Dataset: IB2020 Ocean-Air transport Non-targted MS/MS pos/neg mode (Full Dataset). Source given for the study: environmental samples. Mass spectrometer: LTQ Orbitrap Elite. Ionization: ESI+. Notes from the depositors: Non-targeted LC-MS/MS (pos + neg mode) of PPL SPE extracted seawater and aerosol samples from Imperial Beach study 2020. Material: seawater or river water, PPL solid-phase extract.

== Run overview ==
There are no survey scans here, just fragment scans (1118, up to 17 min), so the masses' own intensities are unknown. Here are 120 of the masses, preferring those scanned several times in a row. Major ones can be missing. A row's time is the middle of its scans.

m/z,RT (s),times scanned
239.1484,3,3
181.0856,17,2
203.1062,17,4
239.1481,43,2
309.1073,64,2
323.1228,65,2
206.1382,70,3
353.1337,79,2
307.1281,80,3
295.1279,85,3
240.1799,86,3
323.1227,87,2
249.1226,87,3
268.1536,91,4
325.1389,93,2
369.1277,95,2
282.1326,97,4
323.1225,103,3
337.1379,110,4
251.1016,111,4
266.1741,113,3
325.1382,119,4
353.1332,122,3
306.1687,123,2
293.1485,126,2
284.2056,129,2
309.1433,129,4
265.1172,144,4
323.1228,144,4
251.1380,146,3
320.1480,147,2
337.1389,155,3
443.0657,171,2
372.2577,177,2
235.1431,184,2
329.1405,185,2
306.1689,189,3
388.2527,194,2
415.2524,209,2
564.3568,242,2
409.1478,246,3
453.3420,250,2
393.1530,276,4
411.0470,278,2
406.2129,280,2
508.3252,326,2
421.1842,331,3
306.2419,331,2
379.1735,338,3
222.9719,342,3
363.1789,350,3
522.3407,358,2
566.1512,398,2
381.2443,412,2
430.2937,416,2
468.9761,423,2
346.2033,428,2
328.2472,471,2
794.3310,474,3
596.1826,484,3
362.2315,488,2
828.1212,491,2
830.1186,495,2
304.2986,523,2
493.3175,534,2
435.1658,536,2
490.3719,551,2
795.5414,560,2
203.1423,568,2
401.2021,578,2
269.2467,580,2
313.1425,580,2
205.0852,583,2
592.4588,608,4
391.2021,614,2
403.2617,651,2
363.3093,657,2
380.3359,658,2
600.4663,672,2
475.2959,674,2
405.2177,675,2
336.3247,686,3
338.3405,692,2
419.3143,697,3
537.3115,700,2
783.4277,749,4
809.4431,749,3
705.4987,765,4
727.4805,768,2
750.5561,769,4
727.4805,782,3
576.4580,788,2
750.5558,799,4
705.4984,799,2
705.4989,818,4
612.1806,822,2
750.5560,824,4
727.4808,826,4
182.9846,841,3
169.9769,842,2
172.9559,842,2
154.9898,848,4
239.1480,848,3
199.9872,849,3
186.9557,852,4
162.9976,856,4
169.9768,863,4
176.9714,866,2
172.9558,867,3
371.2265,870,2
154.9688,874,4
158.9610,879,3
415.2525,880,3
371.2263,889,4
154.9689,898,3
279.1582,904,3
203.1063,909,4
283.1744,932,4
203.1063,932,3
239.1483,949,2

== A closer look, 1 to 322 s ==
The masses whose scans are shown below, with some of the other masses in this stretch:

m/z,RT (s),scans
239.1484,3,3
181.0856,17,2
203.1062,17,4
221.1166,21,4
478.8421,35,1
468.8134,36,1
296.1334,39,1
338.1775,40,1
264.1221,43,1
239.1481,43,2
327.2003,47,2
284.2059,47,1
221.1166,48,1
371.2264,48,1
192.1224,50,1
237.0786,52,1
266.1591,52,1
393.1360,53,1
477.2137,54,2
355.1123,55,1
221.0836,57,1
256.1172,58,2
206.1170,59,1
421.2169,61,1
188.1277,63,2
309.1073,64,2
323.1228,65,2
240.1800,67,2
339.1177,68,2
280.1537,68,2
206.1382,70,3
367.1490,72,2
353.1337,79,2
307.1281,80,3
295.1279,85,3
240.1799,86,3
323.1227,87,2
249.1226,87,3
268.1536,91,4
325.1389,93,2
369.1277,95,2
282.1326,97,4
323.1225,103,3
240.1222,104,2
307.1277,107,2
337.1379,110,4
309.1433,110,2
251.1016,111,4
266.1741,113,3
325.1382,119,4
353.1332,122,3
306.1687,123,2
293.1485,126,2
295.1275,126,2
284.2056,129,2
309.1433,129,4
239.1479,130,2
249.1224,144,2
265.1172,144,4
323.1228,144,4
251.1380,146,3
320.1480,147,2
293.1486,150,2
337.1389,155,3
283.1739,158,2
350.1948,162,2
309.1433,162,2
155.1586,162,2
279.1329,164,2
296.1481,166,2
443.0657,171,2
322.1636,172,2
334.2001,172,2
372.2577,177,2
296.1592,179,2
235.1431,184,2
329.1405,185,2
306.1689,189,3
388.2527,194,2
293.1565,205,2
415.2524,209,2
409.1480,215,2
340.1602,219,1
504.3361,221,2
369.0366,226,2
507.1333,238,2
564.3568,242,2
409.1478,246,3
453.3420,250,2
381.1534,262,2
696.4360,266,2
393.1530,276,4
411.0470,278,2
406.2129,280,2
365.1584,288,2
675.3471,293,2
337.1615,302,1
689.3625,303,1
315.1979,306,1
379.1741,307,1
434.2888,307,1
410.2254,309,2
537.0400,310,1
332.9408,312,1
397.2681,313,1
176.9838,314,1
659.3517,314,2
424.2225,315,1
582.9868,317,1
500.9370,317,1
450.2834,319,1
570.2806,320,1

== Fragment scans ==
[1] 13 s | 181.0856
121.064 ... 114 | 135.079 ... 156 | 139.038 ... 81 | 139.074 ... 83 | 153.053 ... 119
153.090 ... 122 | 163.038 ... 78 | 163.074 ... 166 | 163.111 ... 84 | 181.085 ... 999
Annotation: C10H13O3+; most likely C10H12O3 as [M+H]+. No structure assigned.
Ranked candidates for C10H12O3 [M+H]+:
  Anisyl acetate, COc1ccc(COC(C)=O)cc1 (0.21)
  COc1ccc(CCC(=O)O)cc1 (0.03)
  not listed (0.76)
Fragment ions:
  m/z 181.085 C10H13O3+ (precursor)
  m/z 163.074 C10H11O2+
  m/z 153.090 C9H13O2+
  m/z 153.053 C8H9O3+
  m/z 139.074 C8H11O2+
  m/z 139.038 C7H7O3+
  m/z 135.079 C9H11O+
  m/z 121.064 C8H9O+

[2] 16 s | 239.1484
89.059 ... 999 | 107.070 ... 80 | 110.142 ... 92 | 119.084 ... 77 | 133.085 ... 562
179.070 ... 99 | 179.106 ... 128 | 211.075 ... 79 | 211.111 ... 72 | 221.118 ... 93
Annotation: [M+H]+ of C10H22O6; a weak lead is pentaethylene glycol, OCCOCCOCCOCCOCCO or something close to it.
Ranked candidates for C10H22O6 [M+H]+:
  pentaethylene glycol, OCCOCCOCCOCCOCCO (0.38)
  not listed (0.62)
Fragment ions:
  m/z 133.085 C6H13O3+
  m/z 119.084 C9H11+
  m/z 107.070 C4H11O3+
  m/z 89.059 C4H9O2+

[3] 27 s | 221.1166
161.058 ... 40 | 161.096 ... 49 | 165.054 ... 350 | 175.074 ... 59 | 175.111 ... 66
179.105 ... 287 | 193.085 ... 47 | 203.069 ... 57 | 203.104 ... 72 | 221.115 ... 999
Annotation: C13H17O3+; most likely C13H16O3 as [M+H]+. No structure assigned.
Fragment ions:
  m/z 221.115 C13H17O3+ (precursor)
  m/z 203.104 C13H15O2+
  m/z 193.085 C11H13O3+
  m/z 179.105 C11H15O2+
  m/z 175.111 C12H15O+
  m/z 175.074 C11H11O2+
  m/z 165.054 C9H9O3+
  m/z 161.096 C11H13O+
  m/z 161.058 C10H9O2+

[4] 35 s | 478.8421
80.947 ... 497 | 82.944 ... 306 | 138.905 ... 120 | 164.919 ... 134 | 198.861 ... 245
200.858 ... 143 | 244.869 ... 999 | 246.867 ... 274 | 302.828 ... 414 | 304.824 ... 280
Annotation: Likely inorganic or metal-containing ion.

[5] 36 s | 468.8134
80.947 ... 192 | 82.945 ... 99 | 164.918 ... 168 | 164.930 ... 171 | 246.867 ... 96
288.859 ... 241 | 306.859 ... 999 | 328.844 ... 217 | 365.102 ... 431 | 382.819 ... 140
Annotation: Likely inorganic or metal-containing ion.

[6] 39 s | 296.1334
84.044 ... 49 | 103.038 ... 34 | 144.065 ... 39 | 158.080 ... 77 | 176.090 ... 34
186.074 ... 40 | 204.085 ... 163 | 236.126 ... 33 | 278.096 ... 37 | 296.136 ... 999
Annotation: Candidate ion formulas, none certain: C11H22NO8+ 0.83. Top candidate: [M+H]+ of C11H21NO8. Under C11H22NO8+: fragments: 204.085 C8H14NO5+, 186.074 C8H12NO4+, 176.090 C7H14NO4+, 158.080 C7H12NO3+, 144.065 C6H10NO3+, 103.038 C4H7O3+, 84.044 C4H6NO+.

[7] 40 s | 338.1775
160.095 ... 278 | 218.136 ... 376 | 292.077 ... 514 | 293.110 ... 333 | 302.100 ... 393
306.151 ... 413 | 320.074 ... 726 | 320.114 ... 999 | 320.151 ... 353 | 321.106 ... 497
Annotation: Neutral losses: CH4O to 306.151. Fragments with one fitting formula: 160.095 C7H14NO3+.

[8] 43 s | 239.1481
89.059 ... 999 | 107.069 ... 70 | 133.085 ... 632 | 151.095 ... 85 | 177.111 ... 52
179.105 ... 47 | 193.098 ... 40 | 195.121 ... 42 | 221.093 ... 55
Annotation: Tentatively pentaethylene glycol, OCCOCCOCCOCCOCCO (C10H22O6, [M+H]+). Class: Organooxygen compounds.
Ranked candidates for C10H22O6 [M+H]+:
  pentaethylene glycol, OCCOCCOCCOCCOCCO (0.60)
  not listed (0.40)
Fragment ions:
  m/z 195.121 C8H19O5+
  m/z 177.111 C8H17O4+
  m/z 151.095 C6H15O4+
  m/z 133.085 C6H13O3+
  m/z 107.069 C4H11O3+
  m/z 89.059 C4H9O2+

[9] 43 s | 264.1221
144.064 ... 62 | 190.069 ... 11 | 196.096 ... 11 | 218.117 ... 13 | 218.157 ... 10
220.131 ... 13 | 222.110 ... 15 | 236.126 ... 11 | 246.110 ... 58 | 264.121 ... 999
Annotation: C14H18NO4+; most likely C14H17NO4 as [M+H]+. No structure assigned.
Ranked candidates for C14H17NO4 [M+H]+:
  2-morpholin-4-yl-4-oxo-4-phenylbutanoic acid, O=C(CC(C(=O)O)N1CCOCC1)c1ccccc1 (0.16)
  not listed (0.84)
Fragment ions:
  m/z 264.121 C14H18NO4+ (precursor)
  m/z 246.110 C14H16NO3+
  m/z 236.126 C13H18NO3+
  m/z 222.110 C12H16NO3+
  m/z 220.131 C13H18NO2+
  m/z 196.096 C10H14NO3+
  m/z 144.064 C6H10NO3+

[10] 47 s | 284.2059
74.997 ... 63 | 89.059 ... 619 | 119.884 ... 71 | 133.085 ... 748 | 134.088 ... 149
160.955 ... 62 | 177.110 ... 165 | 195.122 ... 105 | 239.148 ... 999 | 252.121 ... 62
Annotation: C12H30NO6+; most likely C12H26O6 as [M+NH4]+. No structure assigned. A better scan would help confirm this.
Fragment ions:
  m/z 239.148 C10H23O6+
  m/z 195.122 C8H19O5+
  m/z 133.085 C6H13O3+
  m/z 89.059 C4H9O2+

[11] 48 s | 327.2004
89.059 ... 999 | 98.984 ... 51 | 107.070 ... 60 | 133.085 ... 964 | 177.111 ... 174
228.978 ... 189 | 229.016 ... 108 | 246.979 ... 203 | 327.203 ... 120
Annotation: Likely heptaethylene glycol, OCCOCCOCCOCCOCCOCCOCCO (C14H30O8, [M+H]+). Class: Organooxygen compounds. A better scan would help confirm this.
Ranked candidates for C14H30O8 [M+H]+:
  heptaethylene glycol, OCCOCCOCCOCCOCCOCCOCCO (0.89)
  not listed (0.11)
Fragment ions:
  m/z 177.111 C8H17O4+ (*CCOCCOCCOCCO)
  m/z 133.085 C6H13O3+ (*CCOCCOCCO)
  m/z 107.070 C4H11O3+ (*OCCOCCO)
  m/z 89.059 C4H9O2+ (*CCOCCO)

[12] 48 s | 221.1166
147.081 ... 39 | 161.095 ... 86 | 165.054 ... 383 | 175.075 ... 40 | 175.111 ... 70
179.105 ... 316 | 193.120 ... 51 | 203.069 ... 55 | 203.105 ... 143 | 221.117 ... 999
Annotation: Neutral losses: H2O to 203.105, C2H2O to 179.105, C4H8 to 165.054, C2H4O2 to 161.095. Candidate ion formulas, none certain: C13H17O3+ 0.95. Under C13H17O3+: fragments: 203.105 C13H15O2+, 193.120 C12H17O2+, 179.105 C11H15O2+, 175.111 C12H15O+, 175.075 C11H11O2+, 165.054 C9H9O3+, 161.095 C11H13O+.

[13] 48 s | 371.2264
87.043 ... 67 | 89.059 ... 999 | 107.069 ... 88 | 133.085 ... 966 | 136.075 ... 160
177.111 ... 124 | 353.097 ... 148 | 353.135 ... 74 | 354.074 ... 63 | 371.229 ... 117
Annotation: Tentatively Octaethylene glycol, OCCOCCOCCOCCOCCOCCOCCOCCO (C16H34O9, [M+H]+). A better scan would help confirm this.
Ranked candidates for C16H34O9 [M+H]+:
  Octaethylene glycol, OCCOCCOCCOCCOCCOCCOCCOCCO (0.70)
  not listed (0.30)
Fragment ions:
  m/z 371.229 C16H35O9+ (precursor)
  m/z 177.111 C8H17O4+
  m/z 133.085 C6H13O3+
  m/z 107.069 C4H11O3+
  m/z 89.059 C4H9O2+
  m/z 87.043 C4H7O2+

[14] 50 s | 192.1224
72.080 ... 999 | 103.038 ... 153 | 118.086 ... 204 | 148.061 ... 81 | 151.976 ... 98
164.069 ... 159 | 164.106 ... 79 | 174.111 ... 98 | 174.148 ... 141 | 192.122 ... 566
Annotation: C8H18NO4+; most likely C8H17NO4 as [M+H]+. No structure assigned.
Ranked candidates for C8H17NO4 [M+H]+:
  2,3-dihydroxypropyl (2S)-2-amino-3-methylbutanoate, CC(C)C(N)C(=O)OCC(O)CO (0.25)
  CC(C)C(NC(C)C(O)O)C(=O)O (0.09)
  CC(C)C(N)C(=O)OC(CO)CO (in silico) (0.03)
  not listed (0.63)
Fragment ions:
  m/z 192.122 C8H18NO4+ (precursor)
  m/z 174.111 C8H16NO3+
  m/z 118.086 C5H12NO2+
  m/z 103.038 C4H7O3+
  m/z 72.080 C4H10N+

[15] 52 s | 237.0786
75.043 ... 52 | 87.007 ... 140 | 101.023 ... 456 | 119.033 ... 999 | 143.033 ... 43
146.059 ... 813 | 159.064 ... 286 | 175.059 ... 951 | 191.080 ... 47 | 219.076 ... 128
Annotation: Fragments with one fitting formula: 159.064 C7H11O4+, 119.033 C4H7O4+, 101.023 C4H5O3+, 87.007 C3H3O3+, 75.043 C3H7O2+.

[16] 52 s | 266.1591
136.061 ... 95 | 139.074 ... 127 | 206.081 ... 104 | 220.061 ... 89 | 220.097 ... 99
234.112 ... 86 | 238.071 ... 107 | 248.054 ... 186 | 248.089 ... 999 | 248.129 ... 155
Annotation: Fragments with one fitting formula: 136.061 C5H6N5+.

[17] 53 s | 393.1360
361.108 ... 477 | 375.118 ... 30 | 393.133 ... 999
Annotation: Tentative composition C14H26NaO11+.
Fragment ions:
  m/z 393.133 C14H26NaO11+ (precursor)
  m/z 361.108 C13H22NaO10+

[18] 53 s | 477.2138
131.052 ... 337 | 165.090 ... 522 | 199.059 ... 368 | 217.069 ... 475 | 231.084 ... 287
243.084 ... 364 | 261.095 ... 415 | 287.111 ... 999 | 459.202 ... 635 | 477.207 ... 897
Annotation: Neutral losses: H2O to 459.202. Fragments with one fitting formula: 165.090 C10H13O2+. Candidate ion formulas, none certain: C22H37O9S+ 0.31.

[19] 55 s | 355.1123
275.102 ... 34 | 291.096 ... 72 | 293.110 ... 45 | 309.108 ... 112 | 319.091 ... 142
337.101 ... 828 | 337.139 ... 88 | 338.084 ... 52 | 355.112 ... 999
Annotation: C15H19N2O8+; most likely C15H18N2O8 as [M+H]+. No structure assigned.
Ranked candidates for C15H18N2O8 [M+H]+:
  O=C(O)CCCC(NC=CC1=CC(C(=O)O)=NC(C(=O)O)C1)C(=O)O (in silico) (0.08)
  Nc1c(CC(=O)O)c(N)c(CC(=O)O)c(CC(=O)O)c1CCC(=O)O (0.04)
  Nc1c(CCC(=O)O)c(CC(=O)O)c(N)c(CC(=O)O)c1CC(=O)O (0.03)
  not listed (0.85)
Fragment ions:
  m/z 355.112 C15H19N2O8+ (precursor)
  m/z 338.084 C15H16NO8+
  m/z 337.101 C15H17N2O7+
  m/z 319.091 C15H15N2O6+
  m/z 291.096 C14H15N2O5+

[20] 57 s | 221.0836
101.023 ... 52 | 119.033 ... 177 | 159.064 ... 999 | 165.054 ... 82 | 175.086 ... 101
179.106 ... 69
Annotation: Tentative composition C9H17O4S+.
Ranked candidates for C9H17O4S [M]+:
  COC(=O)CC(=O)OCCC[S+](C)C (in silico) (0.10)
  C[S+](C)CCCOC(=O)CCC(=O)O (in silico) (0.03)
  not listed (0.87)
Fragment ions:
  m/z 159.064 C7H11O4+
  m/z 119.033 C4H7O4+
  m/z 101.023 C4H5O3+

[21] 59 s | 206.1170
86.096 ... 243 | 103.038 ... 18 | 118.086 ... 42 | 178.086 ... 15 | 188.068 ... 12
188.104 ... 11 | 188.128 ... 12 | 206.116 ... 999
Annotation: Ion formula C12H16NO2+; adduct and structure open. A better scan would help confirm this.
Fragment ions:
  m/z 206.116 C12H16NO2+ (precursor)
  m/z 118.086 C5H12NO2+
  m/z 86.096 C5H12N+

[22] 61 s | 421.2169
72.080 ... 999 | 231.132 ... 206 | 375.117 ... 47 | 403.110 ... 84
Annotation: Fragments with one fitting formula: 72.080 C4H10N+. Candidate ion formulas, none certain: C18H33N2O9+ 0.37.

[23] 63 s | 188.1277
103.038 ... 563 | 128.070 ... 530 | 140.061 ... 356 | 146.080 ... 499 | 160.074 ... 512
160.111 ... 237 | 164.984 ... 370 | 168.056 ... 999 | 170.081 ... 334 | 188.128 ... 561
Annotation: Tentative composition C9H18NO3+.

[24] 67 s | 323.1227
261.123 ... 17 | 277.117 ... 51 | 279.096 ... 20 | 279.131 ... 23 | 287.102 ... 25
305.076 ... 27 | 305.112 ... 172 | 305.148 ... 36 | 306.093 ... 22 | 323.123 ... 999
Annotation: Ion formula C15H19N2O6+; adduct and structure open.

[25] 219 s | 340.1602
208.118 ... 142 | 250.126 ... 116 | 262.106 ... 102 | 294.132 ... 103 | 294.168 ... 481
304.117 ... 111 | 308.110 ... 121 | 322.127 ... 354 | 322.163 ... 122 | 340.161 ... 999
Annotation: Neutral losses: C5H8O4 to 208.118.

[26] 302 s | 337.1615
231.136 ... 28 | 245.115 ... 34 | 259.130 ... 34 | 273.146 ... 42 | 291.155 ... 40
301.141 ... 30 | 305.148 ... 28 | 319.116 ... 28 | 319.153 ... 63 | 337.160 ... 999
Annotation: Probably not a sample metabolite as such: calcium adduct ion, CaC16H29N2OS+.

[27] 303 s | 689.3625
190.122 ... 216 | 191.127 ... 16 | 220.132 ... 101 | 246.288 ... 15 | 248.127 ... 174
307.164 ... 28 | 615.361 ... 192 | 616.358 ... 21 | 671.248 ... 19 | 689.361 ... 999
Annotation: Neutral losses: C2H2O3 to 615.361. Candidate ion formulas, none certain: C36H53N2O11+ 0.12.

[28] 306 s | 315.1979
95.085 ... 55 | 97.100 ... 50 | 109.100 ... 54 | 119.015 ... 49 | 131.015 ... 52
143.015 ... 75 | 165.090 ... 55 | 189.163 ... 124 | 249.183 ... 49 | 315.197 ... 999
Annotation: Candidate ion formulas, none certain: C17H31O3S+ 0.64. Under C17H31O3S+: peaks explained: 249.183 C16H25O2+, 189.163 C14H21+, 165.090 C10H13O2+, 143.015 C6H7O2S+, 131.015 C5H7O2S+, 119.015 C4H7O2S+, 109.100 C8H13+, 97.100 C7H13+, 95.085 C7H11+.

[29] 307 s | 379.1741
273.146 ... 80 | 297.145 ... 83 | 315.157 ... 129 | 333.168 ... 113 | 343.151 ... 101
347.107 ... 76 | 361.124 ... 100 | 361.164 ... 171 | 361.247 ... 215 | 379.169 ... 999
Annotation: C20H27O7+; most likely C20H26O7 as [M+H]+. No structure assigned.
Fragment ions:
  m/z 379.169 C20H27O7+ (precursor)
  m/z 343.151 C20H23O5+
  m/z 333.168 C19H25O5+
  m/z 315.157 C19H23O4+
  m/z 273.146 C17H21O3+

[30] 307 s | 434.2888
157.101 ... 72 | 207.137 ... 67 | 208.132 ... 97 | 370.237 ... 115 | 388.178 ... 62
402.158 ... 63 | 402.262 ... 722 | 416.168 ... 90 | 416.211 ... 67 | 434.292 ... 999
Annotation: Neutral losses: CH4O to 402.262. Candidate ion formulas, none certain: C25H40NO5+ 0.43.

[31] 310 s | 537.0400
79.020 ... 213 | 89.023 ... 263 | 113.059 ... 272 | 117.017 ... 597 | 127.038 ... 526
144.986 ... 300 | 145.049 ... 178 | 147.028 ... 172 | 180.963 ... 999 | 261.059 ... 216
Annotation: Fragments with one fitting formula: 147.028 C5H7O5+, 145.049 C6H9O4+, 127.038 C6H7O3+, 117.017 C4H5O4+, 113.059 C6H9O2+, 89.023 C3H5O3+.

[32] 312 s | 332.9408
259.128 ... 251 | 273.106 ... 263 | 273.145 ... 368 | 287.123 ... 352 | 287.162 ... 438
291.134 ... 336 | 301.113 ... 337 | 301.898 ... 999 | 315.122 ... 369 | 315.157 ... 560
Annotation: Neutral losses: CH5N to 301.898.

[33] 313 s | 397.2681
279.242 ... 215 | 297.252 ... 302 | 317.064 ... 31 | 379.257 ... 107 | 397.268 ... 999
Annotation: Tentative composition C21H37N2O5+. A better scan would help confirm this.
Fragment ions:
  m/z 397.268 C21H37N2O5+ (precursor)
  m/z 379.257 C21H35N2O4+
  m/z 297.252 C17H33N2O2+
  m/z 279.242 C17H31N2O+

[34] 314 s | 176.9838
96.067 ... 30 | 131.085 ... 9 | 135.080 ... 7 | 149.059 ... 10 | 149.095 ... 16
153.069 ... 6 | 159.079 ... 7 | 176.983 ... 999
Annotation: Unknown.

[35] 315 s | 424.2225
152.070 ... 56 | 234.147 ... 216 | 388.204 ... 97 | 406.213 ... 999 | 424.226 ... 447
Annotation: Tentative composition C23H35ClNO4+. A better scan would help confirm this.

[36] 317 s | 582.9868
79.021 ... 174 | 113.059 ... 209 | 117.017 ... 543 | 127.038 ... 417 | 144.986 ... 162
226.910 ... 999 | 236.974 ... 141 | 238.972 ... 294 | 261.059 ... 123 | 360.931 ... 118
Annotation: Fragments with one fitting formula: 127.038 C6H7O3+, 117.017 C4H5O4+, 113.059 C6H9O2+.

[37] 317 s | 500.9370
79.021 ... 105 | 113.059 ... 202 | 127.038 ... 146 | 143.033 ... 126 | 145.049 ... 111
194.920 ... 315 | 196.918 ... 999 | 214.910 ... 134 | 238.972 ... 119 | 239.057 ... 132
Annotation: Likely inorganic or metal-containing ion.

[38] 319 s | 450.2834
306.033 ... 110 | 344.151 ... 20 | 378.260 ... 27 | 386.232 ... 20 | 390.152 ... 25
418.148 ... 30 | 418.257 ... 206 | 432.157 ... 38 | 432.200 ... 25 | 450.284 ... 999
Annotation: C25H40NO6+; most likely C25H39NO6 as [M+H]+. No structure assigned.

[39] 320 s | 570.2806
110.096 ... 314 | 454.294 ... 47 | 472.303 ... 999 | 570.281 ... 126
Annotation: Neutral losses: H3PO4 to 472.303. Fragments with one fitting formula: 110.096 C7H12N+.

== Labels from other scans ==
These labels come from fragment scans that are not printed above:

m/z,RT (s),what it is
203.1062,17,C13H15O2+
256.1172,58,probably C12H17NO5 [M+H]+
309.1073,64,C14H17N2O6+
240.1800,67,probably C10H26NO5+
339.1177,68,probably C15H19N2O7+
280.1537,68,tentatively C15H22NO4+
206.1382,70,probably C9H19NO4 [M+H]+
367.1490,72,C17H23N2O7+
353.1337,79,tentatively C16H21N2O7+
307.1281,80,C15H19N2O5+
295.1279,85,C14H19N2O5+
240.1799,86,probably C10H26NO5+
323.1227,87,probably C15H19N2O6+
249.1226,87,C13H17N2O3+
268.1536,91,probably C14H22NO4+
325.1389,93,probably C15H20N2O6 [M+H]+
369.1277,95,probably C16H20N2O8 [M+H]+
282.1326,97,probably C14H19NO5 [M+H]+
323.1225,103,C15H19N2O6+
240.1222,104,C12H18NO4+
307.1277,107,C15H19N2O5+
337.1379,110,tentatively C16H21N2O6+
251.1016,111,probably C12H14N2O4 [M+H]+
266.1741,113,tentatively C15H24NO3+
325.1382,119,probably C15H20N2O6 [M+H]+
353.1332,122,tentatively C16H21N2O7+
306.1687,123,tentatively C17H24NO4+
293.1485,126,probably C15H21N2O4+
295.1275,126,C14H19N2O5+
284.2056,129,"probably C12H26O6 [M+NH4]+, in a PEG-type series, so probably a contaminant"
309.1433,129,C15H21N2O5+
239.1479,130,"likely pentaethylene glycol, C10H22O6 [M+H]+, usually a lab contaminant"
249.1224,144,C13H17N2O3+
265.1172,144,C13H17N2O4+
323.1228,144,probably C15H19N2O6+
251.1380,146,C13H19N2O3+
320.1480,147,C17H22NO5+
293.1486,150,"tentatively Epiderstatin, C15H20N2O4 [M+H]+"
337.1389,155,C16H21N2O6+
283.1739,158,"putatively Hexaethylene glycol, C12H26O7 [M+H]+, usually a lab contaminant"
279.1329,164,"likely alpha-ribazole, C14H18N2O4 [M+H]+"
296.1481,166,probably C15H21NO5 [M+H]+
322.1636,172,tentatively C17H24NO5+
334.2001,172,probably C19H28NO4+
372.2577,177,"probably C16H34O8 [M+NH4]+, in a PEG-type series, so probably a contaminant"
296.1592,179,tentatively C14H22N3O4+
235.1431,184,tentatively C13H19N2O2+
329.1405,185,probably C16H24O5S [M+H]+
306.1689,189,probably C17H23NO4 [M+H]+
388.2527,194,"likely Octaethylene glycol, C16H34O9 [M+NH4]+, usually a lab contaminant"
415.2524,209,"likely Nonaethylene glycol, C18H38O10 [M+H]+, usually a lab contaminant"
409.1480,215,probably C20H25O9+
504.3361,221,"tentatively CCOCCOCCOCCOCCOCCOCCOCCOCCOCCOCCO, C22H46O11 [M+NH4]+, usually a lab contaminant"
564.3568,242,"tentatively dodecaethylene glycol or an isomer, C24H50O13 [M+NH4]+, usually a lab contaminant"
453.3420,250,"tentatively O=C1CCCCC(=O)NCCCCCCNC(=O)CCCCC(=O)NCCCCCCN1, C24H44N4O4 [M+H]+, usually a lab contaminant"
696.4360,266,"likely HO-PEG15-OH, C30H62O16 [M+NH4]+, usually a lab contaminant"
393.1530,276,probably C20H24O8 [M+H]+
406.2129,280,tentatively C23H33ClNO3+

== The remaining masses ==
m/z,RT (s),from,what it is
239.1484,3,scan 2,"tentatively pentaethylene glycol or an isomer, C10H22O6 [M+H]+, usually a lab contaminant"
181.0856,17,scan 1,probably C10H12O3 [M+H]+
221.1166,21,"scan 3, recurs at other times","probably C13H16O3 [M+H]+ (perhaps background, or a peak's tail)"
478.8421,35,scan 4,probably an inorganic or metal-containing ion
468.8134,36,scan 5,probably an inorganic or metal-containing ion
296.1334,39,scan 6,no label
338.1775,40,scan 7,no label
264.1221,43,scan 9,probably C14H17NO4 [M+H]+
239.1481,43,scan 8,"tentatively pentaethylene glycol, C10H22O6 [M+H]+, usually a lab contaminant"
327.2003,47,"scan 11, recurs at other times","likely heptaethylene glycol, C14H30O8 [M+H]+, usually a lab contaminant (perhaps background, or a peak's tail)"
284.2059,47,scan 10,probably C12H26O6 [M+NH4]+
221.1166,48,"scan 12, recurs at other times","no label (perhaps background, or a peak's tail)"
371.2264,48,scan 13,"tentatively Octaethylene glycol, C16H34O9 [M+H]+, usually a lab contaminant"
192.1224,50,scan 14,probably C8H17NO4 [M+H]+
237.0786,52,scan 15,no label
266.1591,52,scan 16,no label
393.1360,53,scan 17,tentatively C14H26NaO11+
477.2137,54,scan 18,no label
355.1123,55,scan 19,probably C15H18N2O8 [M+H]+
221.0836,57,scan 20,tentatively C9H17O4S+
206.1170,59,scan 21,probably C12H16NO2+
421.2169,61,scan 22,no label
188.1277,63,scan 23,tentatively C9H18NO3+
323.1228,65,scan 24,probably C15H19N2O6+
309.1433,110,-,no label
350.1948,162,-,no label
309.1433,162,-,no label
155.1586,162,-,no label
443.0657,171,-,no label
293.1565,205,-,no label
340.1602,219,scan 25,no label
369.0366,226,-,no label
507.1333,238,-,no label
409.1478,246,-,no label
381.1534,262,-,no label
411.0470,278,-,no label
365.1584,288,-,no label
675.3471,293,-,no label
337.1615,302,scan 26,probably a calcium adduct ion
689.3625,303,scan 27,no label
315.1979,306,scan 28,no label
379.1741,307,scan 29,probably C20H26O7 [M+H]+
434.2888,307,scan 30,no label
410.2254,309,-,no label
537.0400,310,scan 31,no label
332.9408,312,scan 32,no label
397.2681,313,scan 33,tentatively C21H37N2O5+
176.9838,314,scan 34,no label
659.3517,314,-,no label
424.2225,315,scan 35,tentatively C23H35ClNO4+
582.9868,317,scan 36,no label
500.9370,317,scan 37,probably an inorganic or metal-containing ion
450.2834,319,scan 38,probably C25H39NO6 [M+H]+
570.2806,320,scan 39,no label